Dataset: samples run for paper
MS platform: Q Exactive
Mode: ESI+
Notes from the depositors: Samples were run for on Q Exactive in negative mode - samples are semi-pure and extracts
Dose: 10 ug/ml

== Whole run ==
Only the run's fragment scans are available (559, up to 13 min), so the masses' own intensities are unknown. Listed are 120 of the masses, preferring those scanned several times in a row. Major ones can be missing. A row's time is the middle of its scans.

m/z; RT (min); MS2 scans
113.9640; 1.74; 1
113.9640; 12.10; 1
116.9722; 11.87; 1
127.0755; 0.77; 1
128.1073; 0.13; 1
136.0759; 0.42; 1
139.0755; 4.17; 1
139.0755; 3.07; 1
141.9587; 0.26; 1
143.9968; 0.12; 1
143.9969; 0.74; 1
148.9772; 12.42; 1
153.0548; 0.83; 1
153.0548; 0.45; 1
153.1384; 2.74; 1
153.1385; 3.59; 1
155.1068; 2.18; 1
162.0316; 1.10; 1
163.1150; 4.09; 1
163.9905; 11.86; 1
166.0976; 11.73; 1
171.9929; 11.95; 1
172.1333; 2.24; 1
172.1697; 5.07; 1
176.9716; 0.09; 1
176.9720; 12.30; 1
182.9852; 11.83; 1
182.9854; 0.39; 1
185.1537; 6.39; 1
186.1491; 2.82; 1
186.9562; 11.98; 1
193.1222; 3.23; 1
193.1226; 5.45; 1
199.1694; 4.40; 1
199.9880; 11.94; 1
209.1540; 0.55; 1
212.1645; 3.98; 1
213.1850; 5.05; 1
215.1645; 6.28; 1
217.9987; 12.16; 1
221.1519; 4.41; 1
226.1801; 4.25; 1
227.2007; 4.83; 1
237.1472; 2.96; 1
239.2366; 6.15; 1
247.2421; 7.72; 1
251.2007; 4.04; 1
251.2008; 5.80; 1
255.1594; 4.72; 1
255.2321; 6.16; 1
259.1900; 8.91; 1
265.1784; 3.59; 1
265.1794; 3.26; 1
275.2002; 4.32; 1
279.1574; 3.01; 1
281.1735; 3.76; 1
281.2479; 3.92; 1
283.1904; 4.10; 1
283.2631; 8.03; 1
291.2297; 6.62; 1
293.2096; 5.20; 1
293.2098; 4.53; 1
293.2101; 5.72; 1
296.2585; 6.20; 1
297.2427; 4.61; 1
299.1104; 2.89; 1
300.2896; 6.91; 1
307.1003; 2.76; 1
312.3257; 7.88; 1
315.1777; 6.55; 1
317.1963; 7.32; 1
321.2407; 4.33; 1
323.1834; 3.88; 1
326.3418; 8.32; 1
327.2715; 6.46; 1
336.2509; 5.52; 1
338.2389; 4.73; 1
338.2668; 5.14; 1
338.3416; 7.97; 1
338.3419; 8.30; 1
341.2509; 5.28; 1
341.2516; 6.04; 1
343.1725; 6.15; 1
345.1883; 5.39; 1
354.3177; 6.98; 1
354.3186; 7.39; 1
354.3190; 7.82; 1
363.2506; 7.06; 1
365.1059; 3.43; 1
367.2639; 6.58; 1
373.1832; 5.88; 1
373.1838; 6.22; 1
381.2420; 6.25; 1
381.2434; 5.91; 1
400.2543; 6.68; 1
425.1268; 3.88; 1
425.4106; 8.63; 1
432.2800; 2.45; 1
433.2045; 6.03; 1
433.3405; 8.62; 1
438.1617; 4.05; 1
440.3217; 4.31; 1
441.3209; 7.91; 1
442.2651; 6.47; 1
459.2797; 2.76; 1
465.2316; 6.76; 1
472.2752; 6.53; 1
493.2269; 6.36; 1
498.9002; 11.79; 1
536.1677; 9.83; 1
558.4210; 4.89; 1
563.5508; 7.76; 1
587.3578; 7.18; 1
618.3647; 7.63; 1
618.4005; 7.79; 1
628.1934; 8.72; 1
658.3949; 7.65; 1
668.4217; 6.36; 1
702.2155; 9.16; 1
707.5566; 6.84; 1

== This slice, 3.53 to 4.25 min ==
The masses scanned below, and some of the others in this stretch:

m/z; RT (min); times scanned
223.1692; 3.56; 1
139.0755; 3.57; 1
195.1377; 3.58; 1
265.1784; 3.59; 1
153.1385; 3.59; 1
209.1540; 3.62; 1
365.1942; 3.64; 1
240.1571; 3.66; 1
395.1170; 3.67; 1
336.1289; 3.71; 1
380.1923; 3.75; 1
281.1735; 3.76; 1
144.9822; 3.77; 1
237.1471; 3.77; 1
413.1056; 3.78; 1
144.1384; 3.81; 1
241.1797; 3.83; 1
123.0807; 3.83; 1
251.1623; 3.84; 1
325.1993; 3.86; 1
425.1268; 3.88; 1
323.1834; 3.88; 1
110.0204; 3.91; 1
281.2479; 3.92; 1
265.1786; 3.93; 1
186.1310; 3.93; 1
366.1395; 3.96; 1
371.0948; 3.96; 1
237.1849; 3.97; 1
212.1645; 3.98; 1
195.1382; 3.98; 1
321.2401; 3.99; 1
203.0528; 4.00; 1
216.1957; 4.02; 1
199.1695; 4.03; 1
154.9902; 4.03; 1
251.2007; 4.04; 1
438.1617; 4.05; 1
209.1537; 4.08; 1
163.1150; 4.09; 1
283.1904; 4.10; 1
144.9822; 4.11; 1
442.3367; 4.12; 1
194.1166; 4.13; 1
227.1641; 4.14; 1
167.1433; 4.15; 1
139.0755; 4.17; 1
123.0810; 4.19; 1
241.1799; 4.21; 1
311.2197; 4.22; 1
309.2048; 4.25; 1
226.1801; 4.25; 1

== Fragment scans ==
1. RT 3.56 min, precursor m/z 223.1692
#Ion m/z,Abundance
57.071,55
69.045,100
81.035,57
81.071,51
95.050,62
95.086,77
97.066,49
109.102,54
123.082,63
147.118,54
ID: Composition C14H23O2+; not identified further.
Peaks:
57.071 = C4H9+
81.035 = C5H5O+
81.071 = C6H9+
95.050 = C6H7O+
95.086 = C7H11+
97.066 = C6H9O+
109.102 = C8H13+
123.082 = C8H11O+
147.118 = C11H15+ (C3H8O2 lost)

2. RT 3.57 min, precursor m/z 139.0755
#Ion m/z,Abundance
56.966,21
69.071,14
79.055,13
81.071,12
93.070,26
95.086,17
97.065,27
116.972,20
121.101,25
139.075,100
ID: Composition C8H11O2+; not identified further.
Peaks:
69.071 = C5H9+ (C3H2O2 lost)
79.055 = C6H7+ (C2H4O2 lost)
81.071 = C6H9+ (C2H2O2 lost)
93.070 = C7H9+ (CH2O2 lost)
95.086 = C7H11+ (CO2 lost)
97.065 = C6H9O+ (C2H2O lost)
139.075 = C8H11O2+ (precursor)

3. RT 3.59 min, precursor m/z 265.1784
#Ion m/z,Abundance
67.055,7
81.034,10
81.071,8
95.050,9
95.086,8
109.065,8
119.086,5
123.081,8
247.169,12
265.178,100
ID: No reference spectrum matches. No formula scored well. Losses from the precursor: H2O to 247.169. Low-mass fragments fit 123.081 C8H11O+, 119.086 C9H11+, 109.065 C7H9O+, 95.086 C7H11+, 95.050 C6H7O+, 81.071 C6H9+, 67.055 C5H7+.

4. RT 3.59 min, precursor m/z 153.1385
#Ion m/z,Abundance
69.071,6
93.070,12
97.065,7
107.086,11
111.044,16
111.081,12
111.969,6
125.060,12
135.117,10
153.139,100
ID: Ion formula probably C9H17N2+. This spectrum alone may not be enough to confirm it.

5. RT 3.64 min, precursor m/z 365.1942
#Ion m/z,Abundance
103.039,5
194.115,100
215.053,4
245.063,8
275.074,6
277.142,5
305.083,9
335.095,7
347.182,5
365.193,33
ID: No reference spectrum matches. Candidate ion formulas, none certain: C18H30NaO6+, score 0.14.

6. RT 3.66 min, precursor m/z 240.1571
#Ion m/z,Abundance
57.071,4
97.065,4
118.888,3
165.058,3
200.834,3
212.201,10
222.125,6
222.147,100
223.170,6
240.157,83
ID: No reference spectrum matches. Candidate ion formulas, none certain: C11H23NNaO3+, score 0.21. Losses from the precursor: H2O to 222.147.

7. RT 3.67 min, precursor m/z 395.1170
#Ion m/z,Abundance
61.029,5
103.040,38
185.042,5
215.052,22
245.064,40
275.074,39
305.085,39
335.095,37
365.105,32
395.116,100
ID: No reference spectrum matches. Candidate ion formulas, none certain: C13H24NaO12+, score 0.12. Low-mass fragments fit 103.040 C4H7O3+, 61.029 C2H5O2+.

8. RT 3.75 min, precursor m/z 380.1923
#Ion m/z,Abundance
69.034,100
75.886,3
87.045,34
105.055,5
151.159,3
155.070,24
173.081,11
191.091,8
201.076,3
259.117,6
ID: [M+NH4]+ of C16H26O9, probably CC(O)CC(=O)OC(C)CC(=O)OC(C)CC(=O)OC(C)CC(=O)O.
Candidates for C16H26O9 [M+NH4]+, with the chance of each:
CC(O)CC(=O)OC(C)CC(=O)OC(C)CC(=O)OC(C)CC(=O)O (78%)
other (22%)
Peaks:
69.034 = C4H5O+
87.045 = C4H7O2+
105.055 = C4H9O3+
155.070 = C8H11O3+
173.081 = C8H13O4+

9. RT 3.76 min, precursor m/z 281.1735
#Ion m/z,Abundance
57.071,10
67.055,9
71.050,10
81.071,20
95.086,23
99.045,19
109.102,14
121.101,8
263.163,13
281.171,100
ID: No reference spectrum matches. Candidate ion formulas, none certain: C10H26N4O3P+, score 0.10; C14H26NaO4+, score 0.09. Low-mass fragments fit 109.102 C8H13+, 99.045 C5H7O2+, 95.086 C7H11+, 81.071 C6H9+, 71.050 C4H7O+, 67.055 C5H7+, 57.071 C4H9+.

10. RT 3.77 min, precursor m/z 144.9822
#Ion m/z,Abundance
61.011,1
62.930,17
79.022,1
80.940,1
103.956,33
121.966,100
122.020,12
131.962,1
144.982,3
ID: Reads as inorganic or metal-containing ion.

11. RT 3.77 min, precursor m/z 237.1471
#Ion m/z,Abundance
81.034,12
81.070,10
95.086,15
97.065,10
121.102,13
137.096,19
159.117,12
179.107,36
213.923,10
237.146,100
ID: Ion formula probably C12H22NaO3+. This spectrum alone may not be enough to confirm it.
Peaks:
81.034 = C5H5O+
81.070 = C6H9+
95.086 = C7H11+
97.065 = C6H9O+
121.102 = C9H13+
137.096 = C9H13O+
159.117 = C12H15+
237.146 = C12H22NaO3+ (precursor)

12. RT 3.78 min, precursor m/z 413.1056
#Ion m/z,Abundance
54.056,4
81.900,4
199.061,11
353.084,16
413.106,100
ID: Likely formula C16H22O11 ([M+Na]+, ion C16H22NaO11+).

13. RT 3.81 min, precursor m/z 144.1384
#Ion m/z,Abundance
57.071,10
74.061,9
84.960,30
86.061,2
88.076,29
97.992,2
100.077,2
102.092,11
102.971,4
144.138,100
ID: Likely formula C8H17NO ([M+H]+, ion C8H18NO+).
Candidates for C8H17NO [M+H]+, with the chance of each:
Octanamide, CCCCCCCC(N)=O (50%)
4-ethylhexanamide, CCC(CC)CCC(N)=O (3%)
other (47%)
Peaks:
57.071 = C4H9+ (C4H9NO lost)
74.061 = C3H8NO+ (C5H10 lost)
86.061 = C4H8NO+ (C4H10 lost)
88.076 = C4H10NO+ (C4H8 lost)
100.077 = C5H10NO+ (C3H8 lost)
102.092 = C5H12NO+ (C3H6 lost)
144.138 = C8H18NO+ (precursor)

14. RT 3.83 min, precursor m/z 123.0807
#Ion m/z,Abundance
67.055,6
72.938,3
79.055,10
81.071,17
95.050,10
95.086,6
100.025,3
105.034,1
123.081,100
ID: Likely formula C8H10O ([M+H]+, ion C8H11O+).
Candidates for C8H10O [M+H]+, with the chance of each:
4-Ethylphenol, CCc1ccc(O)cc1 (14%)
1-Phenylethanol, CC(O)c1ccccc1 (7%)
2-Ethylphenol, CCc1ccccc1O (4%)
2-Methylbenzyl alcohol, Cc1ccccc1CO (3%)
other (72%)
Peaks:
67.055 = C5H7+ (C3H4O lost)
79.055 = C6H7+ (C2H4O lost)
81.071 = C6H9+ (C2H2O lost)
95.050 = C6H7O+ (C2H4 lost)
95.086 = C7H11+ (CO lost)
123.081 = C8H11O+ (precursor)

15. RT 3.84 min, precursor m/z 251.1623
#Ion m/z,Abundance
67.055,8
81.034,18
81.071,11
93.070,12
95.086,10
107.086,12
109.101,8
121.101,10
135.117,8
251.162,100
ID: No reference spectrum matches. No formula scored well. Low-mass fragments fit 121.101 C9H13+, 109.101 C8H13+, 95.086 C7H11+, 81.071 C6H9+, 67.055 C5H7+.

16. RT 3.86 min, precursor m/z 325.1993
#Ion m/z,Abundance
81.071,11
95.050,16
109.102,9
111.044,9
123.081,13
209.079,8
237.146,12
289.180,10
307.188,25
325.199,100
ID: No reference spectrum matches. No formula scored well. Losses from the precursor: 2 H2O to 289.180. Low-mass fragments fit 123.081 C8H11O+, 111.044 C6H7O2+, 109.102 C8H13+, 95.050 C6H7O+, 81.071 C6H9+.

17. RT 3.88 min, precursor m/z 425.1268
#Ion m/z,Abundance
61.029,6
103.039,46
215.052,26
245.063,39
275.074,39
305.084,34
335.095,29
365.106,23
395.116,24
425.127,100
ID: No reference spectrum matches. No formula scored well. Losses from the precursor: C2H4O2 to 365.106, C6H12O6 to 245.063. Low-mass fragments fit 103.039 C4H7O3+.

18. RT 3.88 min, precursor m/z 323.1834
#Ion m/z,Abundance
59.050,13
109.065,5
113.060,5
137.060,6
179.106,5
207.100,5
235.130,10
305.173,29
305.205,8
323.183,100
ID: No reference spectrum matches. No formula scored well. Losses from the precursor: H2O to 305.173. Low-mass fragments fit 113.060 C6H9O2+, 109.065 C7H9O+.

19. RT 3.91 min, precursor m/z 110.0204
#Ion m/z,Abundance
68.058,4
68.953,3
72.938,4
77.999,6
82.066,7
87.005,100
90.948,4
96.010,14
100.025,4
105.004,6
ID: Reads as inorganic or metal-containing ion.

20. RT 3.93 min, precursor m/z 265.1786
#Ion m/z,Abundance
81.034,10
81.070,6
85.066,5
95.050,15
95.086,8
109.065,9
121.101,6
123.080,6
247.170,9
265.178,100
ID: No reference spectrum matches. No formula scored well. Losses from the precursor: H2O to 247.170. Low-mass fragments fit 121.101 C9H13+, 109.065 C7H9O+, 95.086 C7H11+, 95.050 C6H7O+, 85.066 C5H9O+, 81.070 C6H9+, 81.034 C5H5O+.

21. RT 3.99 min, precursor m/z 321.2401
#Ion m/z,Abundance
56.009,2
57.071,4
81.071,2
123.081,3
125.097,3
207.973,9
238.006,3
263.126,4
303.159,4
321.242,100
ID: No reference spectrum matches. No formula scored well. Low-mass fragments fit 125.097 C8H13O+, 81.071 C6H9+.

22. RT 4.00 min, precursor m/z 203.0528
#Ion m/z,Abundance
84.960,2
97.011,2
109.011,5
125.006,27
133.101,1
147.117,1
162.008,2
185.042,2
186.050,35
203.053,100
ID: Tentatively Diphenylsulfoxide, [O-][S+](c1ccccc1)c1ccccc1 (C12H10OS, [M+H]+). Likely class: Benzene and substituted derivatives.
Candidates for C12H10OS [M+H]+, with the chance of each:
Diphenylsulfoxide, [O-][S+](c1ccccc1)c1ccccc1 (64%)
other (36%)
Peaks:
97.011 = C5H5S+
109.011 = C6H5S+ (C6H6O lost)
125.006 = C6H5OS+ (C6H6 lost)
185.042 = C12H9S+ (H2O lost)
186.050 = C12H10S+•
203.053 = C12H11OS+ (precursor)

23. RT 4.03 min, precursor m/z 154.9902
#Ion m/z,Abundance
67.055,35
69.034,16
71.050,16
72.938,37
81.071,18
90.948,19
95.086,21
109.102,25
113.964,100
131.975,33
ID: Likely iron adduct ion: FeC4H7N2O+.

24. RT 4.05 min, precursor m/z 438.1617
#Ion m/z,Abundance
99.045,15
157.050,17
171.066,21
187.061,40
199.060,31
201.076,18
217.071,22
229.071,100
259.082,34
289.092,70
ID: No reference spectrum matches. No formula scored well. Low-mass fragments fit 99.045 C5H7O2+.

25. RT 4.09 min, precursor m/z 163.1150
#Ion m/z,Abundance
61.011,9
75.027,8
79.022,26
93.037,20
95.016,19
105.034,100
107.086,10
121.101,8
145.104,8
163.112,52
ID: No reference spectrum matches. No formula scored well.

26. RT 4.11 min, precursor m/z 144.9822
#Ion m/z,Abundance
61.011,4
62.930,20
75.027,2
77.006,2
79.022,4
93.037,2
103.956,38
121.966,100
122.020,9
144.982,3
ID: Reads as inorganic or metal-containing ion.

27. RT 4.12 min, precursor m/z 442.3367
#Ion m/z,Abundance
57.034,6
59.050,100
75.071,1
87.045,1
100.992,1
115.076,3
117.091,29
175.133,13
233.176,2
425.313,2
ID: [M+NH4]+ of C21H44O8, probably PPG (7), CC(O)COC(C)COC(C)COC(C)COC(C)COC(C)COC(C)CO.
Candidates for C21H44O8 [M+NH4]+, with the chance of each:
PPG (7), CC(O)COC(C)COC(C)COC(C)COC(C)COC(C)COC(C)CO (86%)
CC(O)COCC(C)OCC(C)OCC(C)OCC(C)OCC(C)OCC(C)O (3%)
other (11%)
Peaks:
57.034 = C3H5O+
59.050 = C3H7O+
117.091 = C6H13O2+
175.133 = C9H19O3+

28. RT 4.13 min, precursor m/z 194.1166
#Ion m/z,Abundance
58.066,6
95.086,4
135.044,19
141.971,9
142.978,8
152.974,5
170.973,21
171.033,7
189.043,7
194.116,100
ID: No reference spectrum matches. No formula scored well. Losses from the precursor: C3H9N to 135.044. Low-mass fragments fit 95.086 C7H11+.

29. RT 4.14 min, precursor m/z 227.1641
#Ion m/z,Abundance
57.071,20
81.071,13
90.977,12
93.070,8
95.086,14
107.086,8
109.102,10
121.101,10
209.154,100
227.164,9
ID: Composition C13H23O3+; not identified further.
Peaks:
57.071 = C4H9+
81.071 = C6H9+
93.070 = C7H9+
95.086 = C7H11+
107.086 = C8H11+
109.102 = C8H13+
121.101 = C9H13+
209.154 = C13H21O2+ (H2O lost)
227.164 = C13H23O3+ (precursor)

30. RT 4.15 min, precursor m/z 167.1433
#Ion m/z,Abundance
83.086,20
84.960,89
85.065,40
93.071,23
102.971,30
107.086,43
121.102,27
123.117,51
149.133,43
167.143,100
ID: Composition C11H19O+; not identified further.
Candidates for C11H18O [M+H]+, with the chance of each:
2,6,6-Trimethyl-1-cyclohexene-1-acetaldehyde, CC1=C(CC=O)C(C)(C)CCC1 (24%)
other (76%)
Peaks:
83.086 = C6H11+ (C5H8O lost)
85.065 = C5H9O+ (C6H10 lost)
93.071 = C7H9+ (C4H10O lost)
107.086 = C8H11+ (C3H8O lost)
121.102 = C9H13+ (C2H6O lost)
123.117 = C9H15+ (C2H4O lost)
149.133 = C11H17+ (H2O lost)
167.143 = C11H19O+ (precursor)

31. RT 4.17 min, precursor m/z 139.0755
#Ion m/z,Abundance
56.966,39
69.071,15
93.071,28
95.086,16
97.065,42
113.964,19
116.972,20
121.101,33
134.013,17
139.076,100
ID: Composition C8H11O2+; not identified further.
Peaks:
69.071 = C5H9+ (C3H2O2 lost)
93.071 = C7H9+ (CH2O2 lost)
95.086 = C7H11+ (CO2 lost)
97.065 = C6H9O+ (C2H2O lost)
139.076 = C8H11O2+ (precursor)

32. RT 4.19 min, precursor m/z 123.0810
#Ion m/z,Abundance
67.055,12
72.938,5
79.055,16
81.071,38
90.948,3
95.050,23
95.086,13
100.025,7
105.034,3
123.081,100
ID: Likely formula C8H10O ([M+H]+, ion C8H11O+).
Candidates for C8H10O [M+H]+, with the chance of each:
4-Ethylphenol, CCc1ccc(O)cc1 (14%)
1-Phenylethanol, CC(O)c1ccccc1 (7%)
2-Ethylphenol, CCc1ccccc1O (4%)
2-Methylbenzyl alcohol, Cc1ccccc1CO (3%)
other (72%)
Peaks:
67.055 = C5H7+ (C3H4O lost)
79.055 = C6H7+ (C2H4O lost)
81.071 = C6H9+ (C2H2O lost)
95.050 = C6H7O+ (C2H4 lost)
95.086 = C7H11+ (CO lost)
123.081 = C8H11O+ (precursor)

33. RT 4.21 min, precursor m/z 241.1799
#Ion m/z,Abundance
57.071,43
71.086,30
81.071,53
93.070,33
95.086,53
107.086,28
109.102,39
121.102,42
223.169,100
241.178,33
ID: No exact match. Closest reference: 8-hydroxy-8-(3-octyloxiran-2-yl)octanoic acid, CCCCCCCCC1OC1C(O)CCCCCCC(=O)O ([M+H-H2O]+ 297.2424), shifted by -56.0626 (-C4H8). Ion formula C14H25O3+. The link is tentative.
Peaks:
57.071 = C4H9+
71.086 = C5H11+
81.071 = C6H9+
93.070 = C7H9+
95.086 = C7H11+
107.086 = C8H11+
109.102 = C8H13+
121.102 = C9H13+
223.169 = C14H23O2+ (H2O lost)
241.178 = C14H25O3+ (precursor)

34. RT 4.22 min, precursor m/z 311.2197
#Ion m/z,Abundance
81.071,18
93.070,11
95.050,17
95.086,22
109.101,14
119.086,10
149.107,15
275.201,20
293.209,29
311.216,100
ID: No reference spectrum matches. No formula scored well. Losses from the precursor: H2O to 293.209. Low-mass fragments fit 109.101 C8H13+, 95.086 C7H11+, 95.050 C6H7O+, 93.070 C7H9+, 81.071 C6H9+.

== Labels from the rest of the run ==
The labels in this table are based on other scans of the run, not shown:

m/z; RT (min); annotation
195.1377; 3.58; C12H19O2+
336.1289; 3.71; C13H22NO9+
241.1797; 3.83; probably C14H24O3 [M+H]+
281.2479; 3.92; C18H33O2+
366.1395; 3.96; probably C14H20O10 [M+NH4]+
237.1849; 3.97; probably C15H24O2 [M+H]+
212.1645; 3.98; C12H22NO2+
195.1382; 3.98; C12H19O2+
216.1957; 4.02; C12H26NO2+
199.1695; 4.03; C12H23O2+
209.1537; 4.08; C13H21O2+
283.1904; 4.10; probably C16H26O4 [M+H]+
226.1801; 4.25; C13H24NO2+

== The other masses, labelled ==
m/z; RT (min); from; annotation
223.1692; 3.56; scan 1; C14H23O2+
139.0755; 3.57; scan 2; C8H11O2+
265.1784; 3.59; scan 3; not assigned
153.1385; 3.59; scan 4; tentatively C9H17N2+
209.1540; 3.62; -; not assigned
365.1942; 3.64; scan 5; not assigned
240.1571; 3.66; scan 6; not assigned
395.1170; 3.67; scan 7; not assigned
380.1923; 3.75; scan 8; likely CC(O)CC(=O)OC(C)CC(=O)OC(C)CC(=O)OC(C)CC(=O)O, C16H26O9 [M+NH4]+
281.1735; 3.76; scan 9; not assigned
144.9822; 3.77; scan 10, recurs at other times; probably an inorganic or metal-containing ion (perhaps background, or a peak's tail)
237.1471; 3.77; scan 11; tentatively C12H22NaO3+
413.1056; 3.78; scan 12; probably C16H22O11 [M+Na]+
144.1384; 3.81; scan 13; probably C8H17NO [M+H]+
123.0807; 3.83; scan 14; probably C8H10O [M+H]+
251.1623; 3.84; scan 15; not assigned
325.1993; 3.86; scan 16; not assigned
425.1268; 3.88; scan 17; not assigned
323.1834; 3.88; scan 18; not assigned
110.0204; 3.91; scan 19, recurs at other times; probably an inorganic or metal-containing ion (perhaps background, or a peak's tail)
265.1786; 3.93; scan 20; not assigned
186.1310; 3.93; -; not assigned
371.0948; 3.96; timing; probably [M+Na]+ of the molecule that gives 366.1395 (C14H20O10)
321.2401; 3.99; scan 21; not assigned
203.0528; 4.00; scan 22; tentatively Diphenylsulfoxide, C12H10OS [M+H]+, usually a lab contaminant
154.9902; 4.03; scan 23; probably an iron adduct ion
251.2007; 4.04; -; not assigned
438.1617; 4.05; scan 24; not assigned
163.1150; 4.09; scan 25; not assigned
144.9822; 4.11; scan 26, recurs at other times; probably an inorganic or metal-containing ion (perhaps background, or a peak's tail)
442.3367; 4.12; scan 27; likely PPG (7), C21H44O8 [M+NH4]+, usually a lab contaminant
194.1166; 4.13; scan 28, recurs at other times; not assigned (perhaps background, or a peak's tail)
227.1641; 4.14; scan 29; C13H23O3+
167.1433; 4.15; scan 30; C11H19O+
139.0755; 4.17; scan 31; C8H11O2+
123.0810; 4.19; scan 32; probably C8H10O [M+H]+
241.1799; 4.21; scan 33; C14H25O3+
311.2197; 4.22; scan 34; not assigned
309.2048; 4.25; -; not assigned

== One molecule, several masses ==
- At 3.96 min, 2 masses probably come from one molecule, C14H20O10: 366.1395 [M+NH4]+ and 371.0948 [M+Na]+.